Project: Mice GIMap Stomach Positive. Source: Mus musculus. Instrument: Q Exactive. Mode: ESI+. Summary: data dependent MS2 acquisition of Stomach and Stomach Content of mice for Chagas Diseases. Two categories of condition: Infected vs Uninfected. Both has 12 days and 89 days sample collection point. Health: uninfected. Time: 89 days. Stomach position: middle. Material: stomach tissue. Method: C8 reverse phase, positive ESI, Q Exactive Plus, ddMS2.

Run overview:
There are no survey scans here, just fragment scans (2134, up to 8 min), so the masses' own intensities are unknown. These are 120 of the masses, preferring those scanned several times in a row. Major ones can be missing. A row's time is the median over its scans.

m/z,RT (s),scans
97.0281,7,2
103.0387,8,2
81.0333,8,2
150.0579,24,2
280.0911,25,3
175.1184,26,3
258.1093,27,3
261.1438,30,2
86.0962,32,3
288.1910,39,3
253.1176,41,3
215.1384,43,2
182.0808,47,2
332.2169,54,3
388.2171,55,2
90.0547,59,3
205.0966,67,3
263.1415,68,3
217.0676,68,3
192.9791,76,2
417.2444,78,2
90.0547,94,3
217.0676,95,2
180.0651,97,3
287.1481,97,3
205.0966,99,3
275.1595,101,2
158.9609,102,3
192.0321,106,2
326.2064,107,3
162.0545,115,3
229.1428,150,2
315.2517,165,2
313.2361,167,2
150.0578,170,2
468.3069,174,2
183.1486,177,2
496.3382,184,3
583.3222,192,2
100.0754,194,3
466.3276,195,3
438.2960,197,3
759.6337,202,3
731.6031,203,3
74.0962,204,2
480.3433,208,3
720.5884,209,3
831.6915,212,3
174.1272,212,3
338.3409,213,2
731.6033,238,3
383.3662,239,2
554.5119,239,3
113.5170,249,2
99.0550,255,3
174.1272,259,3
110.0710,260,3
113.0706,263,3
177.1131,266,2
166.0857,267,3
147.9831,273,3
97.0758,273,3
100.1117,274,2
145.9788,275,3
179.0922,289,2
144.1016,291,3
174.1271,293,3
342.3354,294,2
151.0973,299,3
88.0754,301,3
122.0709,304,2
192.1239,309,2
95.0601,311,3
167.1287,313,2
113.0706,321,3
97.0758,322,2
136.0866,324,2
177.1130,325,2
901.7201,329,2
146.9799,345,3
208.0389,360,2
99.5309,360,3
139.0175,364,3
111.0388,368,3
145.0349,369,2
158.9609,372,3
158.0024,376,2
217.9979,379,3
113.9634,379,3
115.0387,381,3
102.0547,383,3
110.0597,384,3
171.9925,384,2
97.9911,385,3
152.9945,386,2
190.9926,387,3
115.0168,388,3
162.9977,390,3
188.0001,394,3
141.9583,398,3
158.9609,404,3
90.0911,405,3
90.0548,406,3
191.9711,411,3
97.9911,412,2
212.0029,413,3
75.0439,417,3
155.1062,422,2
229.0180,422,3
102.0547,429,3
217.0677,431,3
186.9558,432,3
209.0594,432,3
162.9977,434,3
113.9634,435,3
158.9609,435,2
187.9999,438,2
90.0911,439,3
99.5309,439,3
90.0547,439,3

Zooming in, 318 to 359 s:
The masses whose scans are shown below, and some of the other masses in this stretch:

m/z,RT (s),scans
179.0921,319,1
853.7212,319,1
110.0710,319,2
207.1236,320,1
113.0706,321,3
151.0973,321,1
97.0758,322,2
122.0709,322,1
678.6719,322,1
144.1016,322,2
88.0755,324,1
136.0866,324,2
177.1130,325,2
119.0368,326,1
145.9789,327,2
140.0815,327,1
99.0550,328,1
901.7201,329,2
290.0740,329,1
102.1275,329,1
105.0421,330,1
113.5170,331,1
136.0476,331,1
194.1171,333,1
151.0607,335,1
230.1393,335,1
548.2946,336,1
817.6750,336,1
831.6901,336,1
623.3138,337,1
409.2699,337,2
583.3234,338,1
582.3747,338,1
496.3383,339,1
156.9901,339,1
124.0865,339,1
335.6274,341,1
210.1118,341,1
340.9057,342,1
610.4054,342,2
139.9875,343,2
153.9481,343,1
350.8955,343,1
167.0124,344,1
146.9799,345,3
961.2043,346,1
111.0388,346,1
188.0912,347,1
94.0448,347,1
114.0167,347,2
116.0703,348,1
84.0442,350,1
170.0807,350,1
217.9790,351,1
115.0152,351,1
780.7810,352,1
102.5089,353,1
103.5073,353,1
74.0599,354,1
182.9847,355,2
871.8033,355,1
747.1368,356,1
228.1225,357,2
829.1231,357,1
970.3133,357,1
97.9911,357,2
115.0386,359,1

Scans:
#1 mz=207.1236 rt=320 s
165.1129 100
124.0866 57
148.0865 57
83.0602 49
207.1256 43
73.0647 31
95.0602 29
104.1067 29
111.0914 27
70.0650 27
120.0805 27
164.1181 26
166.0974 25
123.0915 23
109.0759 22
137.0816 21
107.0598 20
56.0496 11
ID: Ion formula C10H15N4O+; adduct and structure open. Confidence 1.00.
Peak assignments: 56.0496: C3H6N+; 70.0650: C4H8N+; 73.0647: C4H9O+; 83.0602: C4H7N2+; 95.0602: C5H7N2+; 107.0598: C6H7N2+; 109.0759: C6H9N2+; 111.0914: C6H11N2+; 120.0805: C8H10N+; 123.0915: C7H11N2+; 124.0866: C6H10N3+; 137.0816: C6H9N4+; 148.0865: C8H10N3+; 164.1181: C9H14N3+; 165.1129: C8H13N4+; 166.0974: C8H12N3O+; 207.1256: C10H15N4O+ (precursor)

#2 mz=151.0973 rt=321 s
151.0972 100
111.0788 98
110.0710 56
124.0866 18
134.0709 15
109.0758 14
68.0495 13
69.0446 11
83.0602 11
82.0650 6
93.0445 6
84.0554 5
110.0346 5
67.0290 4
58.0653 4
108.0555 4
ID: Ion formula C7H11N4+; adduct and structure open. Confidence 0.99.
Peak assignments: 58.0653: C3H8N+; 67.0290: C3H3N2+; 68.0495: C4H6N+; 69.0446: C3H5N2+; 82.0650: C5H8N+; 83.0602: C4H7N2+; 84.0554: C3H6N3+; 93.0445: C5H5N2+; 108.0555: C5H6N3+; 109.0758: C6H9N2+; 110.0710: C5H8N3+; 124.0866: C6H10N3+; 134.0709: C7H8N3+; 151.0972: C7H11N4+ (precursor)

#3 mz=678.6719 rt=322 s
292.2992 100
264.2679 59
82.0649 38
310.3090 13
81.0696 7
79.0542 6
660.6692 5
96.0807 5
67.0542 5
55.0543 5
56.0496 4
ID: Ion C44H88NO3+, likely [M+H]+ of C44H87NO3; structure open. Confidence 0.93.
Peak assignments: 55.0543: C4H7+; 56.0496: C3H6N+; 67.0542: C5H7+; 79.0542: C6H7+; 81.0696: C6H9+; 82.0649: C5H8N+; 96.0807: C6H10N+; 264.2679: C18H34N+; 292.2992: C20H38N+; 310.3090: C20H40NO+

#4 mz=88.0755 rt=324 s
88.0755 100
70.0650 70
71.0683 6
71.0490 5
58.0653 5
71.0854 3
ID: Ion C4H10NO+, likely [M+H]+ of C4H9NO; structure open. Confidence 0.98.
Peak assignments: 58.0653: C3H8N+; 70.0650: C4H8N+; 71.0490: C4H7O+; 88.0755: C4H10NO+ (precursor)
Possible structures for C4H9NO [M+H]+ (probability): 2-(1-Aziridinyl)ethanol, OCCN1CC1 0.09; pyrrolidin-3-ol, OC1CCNC1 0.04; other 0.87

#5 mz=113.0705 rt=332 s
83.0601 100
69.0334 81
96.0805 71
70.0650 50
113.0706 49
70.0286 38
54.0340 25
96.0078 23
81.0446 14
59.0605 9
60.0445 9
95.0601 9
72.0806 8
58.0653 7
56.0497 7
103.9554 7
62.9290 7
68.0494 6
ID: Ion C5H9N2O+, likely [M+H]+ of C5H8N2O; structure open. Confidence 0.83.
Peak assignments: 54.0340: C3H4N+; 56.0497: C3H6N+; 58.0653: C3H8N+; 59.0605: C2H7N2+; 60.0445: C2H6NO+; 68.0494: C4H6N+; 69.0334: C4H5O+; 70.0286: C3H4NO+; 70.0650: C4H8N+; 81.0446: C4H5N2+; 83.0601: C4H7N2+; 95.0601: C5H7N2+; 113.0706: C5H9N2O+ (precursor)
Possible structures for C5H8N2O [M+H]+ (probability): 2H-pyrimidin-1-ylmethanol, OCN1C=CC=NC1 0.09; 1H-pyrazin-4-ylmethanol, OCN1C=CNC=C1 0.03; other 0.88

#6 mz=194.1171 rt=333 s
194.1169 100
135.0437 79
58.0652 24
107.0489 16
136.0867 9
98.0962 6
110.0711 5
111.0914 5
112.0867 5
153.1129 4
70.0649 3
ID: Tentatively (4-carboxyphenyl)methyl-trimethylazanium, C[N+](C)(C)Cc1ccc(C(=O)O)cc1 or a related isomer (C11H16NO2, [M]+). Confidence 0.51.
Peak assignments: 58.0652: C3H8N+; 70.0649: C4H8N+; 98.0962: C6H12N+; 107.0489: C7H7O+; 135.0437: C8H7O2+; 194.1169: C11H16NO2+ (precursor)
Possible structures for C11H16NO2 [M]+ (probability): (4-carboxyphenyl)methyl-trimethylazanium, C[N+](C)(C)Cc1ccc(C(=O)O)cc1 0.33; (3-carboxyphenyl)methyl-trimethylazanium, C[N+](C)(C)Cc1cccc(C(=O)O)c1 0.06; other 0.61

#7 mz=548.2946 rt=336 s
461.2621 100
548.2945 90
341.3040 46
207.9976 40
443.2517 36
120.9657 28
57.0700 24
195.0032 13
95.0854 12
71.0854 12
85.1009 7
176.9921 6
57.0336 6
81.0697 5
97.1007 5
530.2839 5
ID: Lipid LPS 18:0 (C24H48NO9P, [M+Na]+); chains and positions are not fixed. Confidence 0.92.
Peak assignments: 57.0336: C3H5O+; 57.0700: C4H9+; 71.0854: C5H11+; 81.0697: C6H9+; 85.1009: C6H13+; 95.0854: C7H11+; 97.1007: C7H13+; 176.9921: C3H7NaO5P+; 195.0032: C3H9NaO6P+; 207.9976: C3H8NNaO6P+; 341.3040: C21H41O3+; 443.2517: C21H41NaO6P+; 461.2621: C21H43NaO7P+; 530.2839: C24H46NNaO8P+; 548.2945: C24H48NNaO9P+ (precursor)

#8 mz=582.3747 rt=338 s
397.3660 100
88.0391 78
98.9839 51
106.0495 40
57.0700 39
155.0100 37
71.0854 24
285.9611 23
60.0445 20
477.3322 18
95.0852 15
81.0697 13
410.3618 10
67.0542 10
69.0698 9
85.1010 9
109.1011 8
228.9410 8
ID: Lipid LPS 22:0 (C28H56NO9P, [M+H]+); chains and positions are not fixed. Confidence 0.94.
Peak assignments: 57.0700: C4H9+; 60.0445: C2H6NO+; 67.0542: C5H7+; 69.0698: C5H9+; 71.0854: C5H11+; 81.0697: C6H9+; 85.1010: C6H13+; 88.0391: C3H6NO2+; 95.0852: C7H11+; 98.9839: H4O4P+; 106.0495: C3H8NO3+; 109.1011: C8H13+; 155.0100: C3H8O5P+; 397.3660: C25H49O3+; 410.3618: C25H48NO3+; 477.3322: C25H50O6P+

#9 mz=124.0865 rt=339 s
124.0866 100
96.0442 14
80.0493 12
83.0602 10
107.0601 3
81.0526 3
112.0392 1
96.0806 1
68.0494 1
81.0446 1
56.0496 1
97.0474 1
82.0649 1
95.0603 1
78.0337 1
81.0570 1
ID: Ion formula C6H10N3+; adduct and structure open. Possibly formed in the source. Confidence 1.00.
Peak assignments: 56.0496: C3H6N+; 68.0494: C4H6N+; 78.0337: C5H4N+; 80.0493: C5H6N+; 81.0446: C4H5N2+; 82.0649: C5H8N+; 83.0602: C4H7N2+; 95.0603: C5H7N2+; 107.0601: C6H7N2+; 124.0866: C6H10N3+ (precursor)

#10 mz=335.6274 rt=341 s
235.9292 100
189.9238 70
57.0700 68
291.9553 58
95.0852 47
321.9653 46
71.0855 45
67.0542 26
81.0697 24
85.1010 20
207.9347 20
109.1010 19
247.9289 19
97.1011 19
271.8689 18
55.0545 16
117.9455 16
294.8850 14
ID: Fragments with one fitting formula: 109.1010 C8H13+, 97.1011 C7H13+, 95.0852 C7H11+, 85.1010 C6H13+, 81.0697 C6H9+, 71.0855 C5H11+, 67.0542 C5H7+, 57.0700 C4H9+, 55.0545 C4H7+. No formula scored well. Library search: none.

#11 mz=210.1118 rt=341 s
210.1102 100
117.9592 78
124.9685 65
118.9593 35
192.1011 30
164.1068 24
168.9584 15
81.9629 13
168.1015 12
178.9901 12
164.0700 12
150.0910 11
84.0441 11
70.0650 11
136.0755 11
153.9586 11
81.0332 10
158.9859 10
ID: Losses from the precursor: H2O to 192.1011, C2H2O to 168.1015, CH2O2 to 164.1068, C2H6O to 164.0700. Fragments with one fitting formula: 164.1068 C10H14NO+, 150.0910 C9H12NO+, 136.0755 C8H10NO+, 84.0441 C4H6NO+, 81.0332 C5H5O+, 70.0650 C4H8N+. No formula scored well. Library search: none.

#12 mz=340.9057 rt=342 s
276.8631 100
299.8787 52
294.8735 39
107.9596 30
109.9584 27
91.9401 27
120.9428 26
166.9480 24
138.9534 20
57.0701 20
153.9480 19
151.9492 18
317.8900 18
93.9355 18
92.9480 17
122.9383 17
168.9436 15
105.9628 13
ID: Reads as inorganic or metal-containing ion. Confidence 0.80.

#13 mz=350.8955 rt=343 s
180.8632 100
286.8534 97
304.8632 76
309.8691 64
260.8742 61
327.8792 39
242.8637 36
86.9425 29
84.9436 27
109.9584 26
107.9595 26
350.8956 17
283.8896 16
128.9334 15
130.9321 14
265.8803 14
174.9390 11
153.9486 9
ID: Reads as inorganic or metal-containing ion. Confidence 0.80.

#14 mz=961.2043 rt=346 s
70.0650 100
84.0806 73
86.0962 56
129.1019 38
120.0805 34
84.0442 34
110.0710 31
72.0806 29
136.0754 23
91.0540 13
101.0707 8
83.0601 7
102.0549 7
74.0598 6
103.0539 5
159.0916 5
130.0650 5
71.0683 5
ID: Fragments with one fitting formula: 159.0916 C10H11N2+, 136.0754 C8H10NO+, 130.0650 C9H8N+, 129.1019 C6H13N2O+, 120.0805 C8H10N+, 110.0710 C5H8N3+, 103.0539 C8H7+, 102.0549 C4H8NO2+, 101.0707 C4H9N2O+, 91.0540 C7H7+, 86.0962 C5H12N+, 84.0806 C5H10N+, 84.0442 C4H6NO+, 83.0601 C4H7N2+, 74.0598 C3H8NO+, 72.0806 C4H10N+, 70.0650 C4H8N+. No formula scored well. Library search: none.

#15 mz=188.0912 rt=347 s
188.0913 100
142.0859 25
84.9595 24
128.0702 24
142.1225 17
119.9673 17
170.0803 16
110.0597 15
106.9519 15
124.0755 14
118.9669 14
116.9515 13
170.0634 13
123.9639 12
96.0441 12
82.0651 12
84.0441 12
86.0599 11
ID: Ion formula C8H14NO4+; adduct and structure open. Confidence 0.99.
Peak assignments: 82.0651: C5H8N+; 84.0441: C4H6NO+; 86.0599: C4H8NO+; 96.0441: C5H6NO+; 110.0597: C6H8NO+; 124.0755: C7H10NO+; 128.0702: C6H10NO2+; 142.0859: C7H12NO2+; 170.0803: C8H12NO3+; 188.0913: C8H14NO4+ (precursor)
Possible structures (probability): 2-(Acetylamino)-2,6-Dideoxy-Alpha-Galactopyranose, CC(=O)NC1C(O)OC(C)C(O)C1O as [M+H-H2O]+ 0.11; 2-(cyclopropylamino)pentanedioic acid, O=C(O)CCC(NC1CC1)C(=O)O as [M+H]+ 0.03; other 0.86

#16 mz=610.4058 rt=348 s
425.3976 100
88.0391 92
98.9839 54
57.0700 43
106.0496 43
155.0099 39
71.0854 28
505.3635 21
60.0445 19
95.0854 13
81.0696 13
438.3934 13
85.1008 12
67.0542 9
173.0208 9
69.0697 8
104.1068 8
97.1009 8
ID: Lipid LPS 24:0 (C30H60NO9P, [M+H]+); chains and positions are not fixed. Confidence 0.95.
Peak assignments: 57.0700: C4H9+; 60.0445: C2H6NO+; 67.0542: C5H7+; 69.0697: C5H9+; 71.0854: C5H11+; 81.0696: C6H9+; 85.1008: C6H13+; 88.0391: C3H6NO2+; 95.0854: C7H11+; 97.1009: C7H13+; 98.9839: H4O4P+; 104.1068: C5H14NO+; 106.0496: C3H8NO3+; 155.0099: C3H8O5P+; 173.0208: C3H10O6P+; 425.3976: C27H53O3+; 438.3934: C27H52NO3+; 505.3635: C27H54O6P+

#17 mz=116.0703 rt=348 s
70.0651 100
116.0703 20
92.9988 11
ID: Likely Proline, O=C(O)C1CCCN1 (C5H9NO2, [M+H]+). Confidence 0.74. Class: Carboxylic acids and derivatives.
Peak assignments: 70.0651: C4H8N+ pyrrolinium (proline/pyrrolidine immonium); 116.0703: C5H10NO2+ (precursor)
Possible structures for C5H9NO2 [M+H]+ (probability): Proline, O=C(O)C1CCCN1 0.74; 2-(prop-1-enylamino)acetic acid, CC=CNCC(=O)O 0.05; 2-iminopentanoic acid, CCCC(=N)C(=O)O 0.04; other 0.17

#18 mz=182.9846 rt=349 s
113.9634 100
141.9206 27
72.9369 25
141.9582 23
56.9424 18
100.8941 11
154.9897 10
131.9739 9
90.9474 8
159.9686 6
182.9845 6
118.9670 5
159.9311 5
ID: Reads as inorganic or metal-containing ion. Confidence 0.80.

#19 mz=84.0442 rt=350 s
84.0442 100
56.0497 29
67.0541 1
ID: Ion formula C4H6NO+; adduct and structure open. Possibly formed in the source. Confidence 0.99.
Peak assignments: 56.0497: C3H6N+; 84.0442: C4H6NO+ (precursor)

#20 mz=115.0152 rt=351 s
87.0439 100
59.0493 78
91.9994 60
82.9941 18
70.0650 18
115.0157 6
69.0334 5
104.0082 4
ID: No formula scored well. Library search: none.

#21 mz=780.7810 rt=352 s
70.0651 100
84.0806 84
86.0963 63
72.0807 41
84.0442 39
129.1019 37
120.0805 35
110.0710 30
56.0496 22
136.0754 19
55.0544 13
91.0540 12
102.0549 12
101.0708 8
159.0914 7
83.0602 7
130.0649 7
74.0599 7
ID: Fragments with one fitting formula: 159.0914 C10H11N2+, 136.0754 C8H10NO+, 130.0649 C9H8N+, 129.1019 C6H13N2O+, 120.0805 C8H10N+, 110.0710 C5H8N3+, 102.0549 C4H8NO2+, 101.0708 C4H9N2O+, 91.0540 C7H7+, 86.0963 C5H12N+, 84.0806 C5H10N+, 84.0442 C4H6NO+, 83.0602 C4H7N2+, 74.0599 C3H8NO+, 72.0807 C4H10N+, 70.0651 C4H8N+, 56.0496 C3H6N+, 55.0544 C4H7+. No formula scored well. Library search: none.

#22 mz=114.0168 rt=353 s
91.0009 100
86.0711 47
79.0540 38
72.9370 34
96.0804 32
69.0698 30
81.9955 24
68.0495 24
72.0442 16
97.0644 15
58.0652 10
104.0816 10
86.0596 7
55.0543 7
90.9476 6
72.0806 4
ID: No formula scored well. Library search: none.

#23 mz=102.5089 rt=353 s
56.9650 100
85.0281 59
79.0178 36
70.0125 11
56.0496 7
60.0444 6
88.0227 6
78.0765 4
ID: No formula scored well. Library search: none.

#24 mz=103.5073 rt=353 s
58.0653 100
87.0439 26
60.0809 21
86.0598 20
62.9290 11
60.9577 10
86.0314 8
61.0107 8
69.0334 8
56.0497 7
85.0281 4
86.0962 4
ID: No formula scored well. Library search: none.

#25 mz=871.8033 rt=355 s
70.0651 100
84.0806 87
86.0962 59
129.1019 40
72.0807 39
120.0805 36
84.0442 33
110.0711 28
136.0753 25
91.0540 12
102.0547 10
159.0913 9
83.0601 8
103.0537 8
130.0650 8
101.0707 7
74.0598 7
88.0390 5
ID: Fragments with one fitting formula: 159.0913 C10H11N2+, 136.0753 C8H10NO+, 130.0650 C9H8N+, 129.1019 C6H13N2O+, 120.0805 C8H10N+, 110.0711 C5H8N3+, 103.0537 C8H7+, 102.0547 C4H8NO2+, 101.0707 C4H9N2O+, 91.0540 C7H7+, 86.0962 C5H12N+, 84.0806 C5H10N+, 84.0442 C4H6NO+, 83.0601 C4H7N2+, 74.0598 C3H8NO+, 72.0807 C4H10N+, 70.0651 C4H8N+. No formula scored well. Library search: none.

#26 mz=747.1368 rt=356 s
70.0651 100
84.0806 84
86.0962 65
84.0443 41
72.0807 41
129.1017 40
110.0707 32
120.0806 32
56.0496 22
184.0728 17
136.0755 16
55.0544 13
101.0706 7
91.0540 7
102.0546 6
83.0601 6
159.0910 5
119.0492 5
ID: Fragments with one fitting formula: 159.0910 C10H11N2+, 136.0755 C8H10NO+, 129.1017 C6H13N2O+, 120.0806 C8H10N+, 110.0707 C5H8N3+, 102.0546 C4H8NO2+, 101.0706 C4H9N2O+, 91.0540 C7H7+, 86.0962 C5H12N+, 84.0806 C5H10N+, 84.0443 C4H6NO+, 83.0601 C4H7N2+, 72.0807 C4H10N+, 70.0651 C4H8N+, 56.0496 C3H6N+, 55.0544 C4H7+. No formula scored well. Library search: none.

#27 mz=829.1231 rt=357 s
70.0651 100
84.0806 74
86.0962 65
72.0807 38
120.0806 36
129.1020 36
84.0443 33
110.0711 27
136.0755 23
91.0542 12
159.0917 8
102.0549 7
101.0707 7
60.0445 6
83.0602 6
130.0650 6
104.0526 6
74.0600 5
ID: Fragments with one fitting formula: 159.0917 C10H11N2+, 136.0755 C8H10NO+, 130.0650 C9H8N+, 129.1020 C6H13N2O+, 120.0806 C8H10N+, 110.0711 C5H8N3+, 102.0549 C4H8NO2+, 101.0707 C4H9N2O+, 91.0542 C7H7+, 86.0962 C5H12N+, 84.0806 C5H10N+, 84.0443 C4H6NO+, 83.0602 C4H7N2+, 74.0600 C3H8NO+, 72.0807 C4H10N+, 70.0651 C4H8N+, 60.0445 C2H6NO+. No formula scored well. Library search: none.

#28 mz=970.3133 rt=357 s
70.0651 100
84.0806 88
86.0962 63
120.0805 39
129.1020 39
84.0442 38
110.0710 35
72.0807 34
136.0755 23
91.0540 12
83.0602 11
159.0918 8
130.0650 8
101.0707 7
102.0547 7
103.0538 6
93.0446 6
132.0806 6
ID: Fragments with one fitting formula: 159.0918 C10H11N2+, 136.0755 C8H10NO+, 132.0806 C9H10N+, 130.0650 C9H8N+, 129.1020 C6H13N2O+, 120.0805 C8H10N+, 110.0710 C5H8N3+, 103.0538 C8H7+, 102.0547 C4H8NO2+, 101.0707 C4H9N2O+, 93.0446 C5H5N2+, 91.0540 C7H7+, 86.0962 C5H12N+, 84.0806 C5H10N+, 84.0442 C4H6NO+, 83.0602 C4H7N2+, 72.0807 C4H10N+, 70.0651 C4H8N+. No formula scored well. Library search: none.

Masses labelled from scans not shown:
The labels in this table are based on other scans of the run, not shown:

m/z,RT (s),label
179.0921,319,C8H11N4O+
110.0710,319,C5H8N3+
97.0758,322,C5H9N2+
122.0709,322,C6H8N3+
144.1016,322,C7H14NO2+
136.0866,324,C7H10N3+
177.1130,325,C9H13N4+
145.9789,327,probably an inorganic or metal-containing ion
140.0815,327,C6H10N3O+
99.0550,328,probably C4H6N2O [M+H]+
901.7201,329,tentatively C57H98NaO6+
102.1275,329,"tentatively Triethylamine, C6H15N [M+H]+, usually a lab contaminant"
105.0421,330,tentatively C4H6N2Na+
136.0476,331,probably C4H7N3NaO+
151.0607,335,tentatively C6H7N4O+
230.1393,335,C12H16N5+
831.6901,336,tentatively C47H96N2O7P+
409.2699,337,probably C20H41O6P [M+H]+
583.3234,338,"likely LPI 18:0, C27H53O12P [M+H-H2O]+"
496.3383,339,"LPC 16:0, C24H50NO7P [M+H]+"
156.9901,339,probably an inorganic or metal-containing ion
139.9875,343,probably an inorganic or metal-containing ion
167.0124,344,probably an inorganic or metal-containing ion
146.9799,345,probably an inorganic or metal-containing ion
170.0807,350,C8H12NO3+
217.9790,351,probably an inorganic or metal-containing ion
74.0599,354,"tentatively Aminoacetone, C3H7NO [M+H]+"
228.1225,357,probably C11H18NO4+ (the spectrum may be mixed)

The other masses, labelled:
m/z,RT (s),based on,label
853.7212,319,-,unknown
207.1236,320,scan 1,C10H15N4O+
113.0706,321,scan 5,probably C5H8N2O [M+H]+
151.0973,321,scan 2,C7H11N4+
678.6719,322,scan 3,probably C44H87NO3 [M+H]+
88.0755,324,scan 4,probably C4H9NO [M+H]+
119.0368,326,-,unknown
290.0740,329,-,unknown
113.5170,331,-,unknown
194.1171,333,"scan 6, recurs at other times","tentatively (4-carboxyphenyl)methyl-trimethylazanium or an isomer, C11H16NO2 [M]+, usually a lab contaminant (perhaps background, or a peak's tail)"
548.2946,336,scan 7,"LPS 18:0, C24H48NO9P [M+Na]+"
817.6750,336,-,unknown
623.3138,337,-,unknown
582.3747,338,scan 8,"LPS 22:0, C28H56NO9P [M+H]+"
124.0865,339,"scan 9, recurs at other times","C6H10N3+ (perhaps background, or a peak's tail)"
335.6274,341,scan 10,unknown
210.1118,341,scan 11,unknown
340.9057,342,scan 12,probably an inorganic or metal-containing ion
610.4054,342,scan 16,"LPS 24:0, C30H60NO9P [M+H]+"
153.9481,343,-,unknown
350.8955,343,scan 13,probably an inorganic or metal-containing ion
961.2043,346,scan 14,unknown
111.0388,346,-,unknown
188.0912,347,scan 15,C8H14NO4+
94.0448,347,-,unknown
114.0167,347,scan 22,unknown
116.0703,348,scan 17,"likely Proline, C5H9NO2 [M+H]+"
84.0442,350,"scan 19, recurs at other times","C4H6NO+ (perhaps background, or a peak's tail)"
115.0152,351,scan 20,unknown
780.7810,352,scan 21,unknown
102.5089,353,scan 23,unknown
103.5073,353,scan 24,unknown
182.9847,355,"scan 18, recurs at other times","probably an inorganic or metal-containing ion (perhaps background, or a peak's tail)"
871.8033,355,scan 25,unknown
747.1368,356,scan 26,unknown
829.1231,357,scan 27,unknown
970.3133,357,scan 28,unknown
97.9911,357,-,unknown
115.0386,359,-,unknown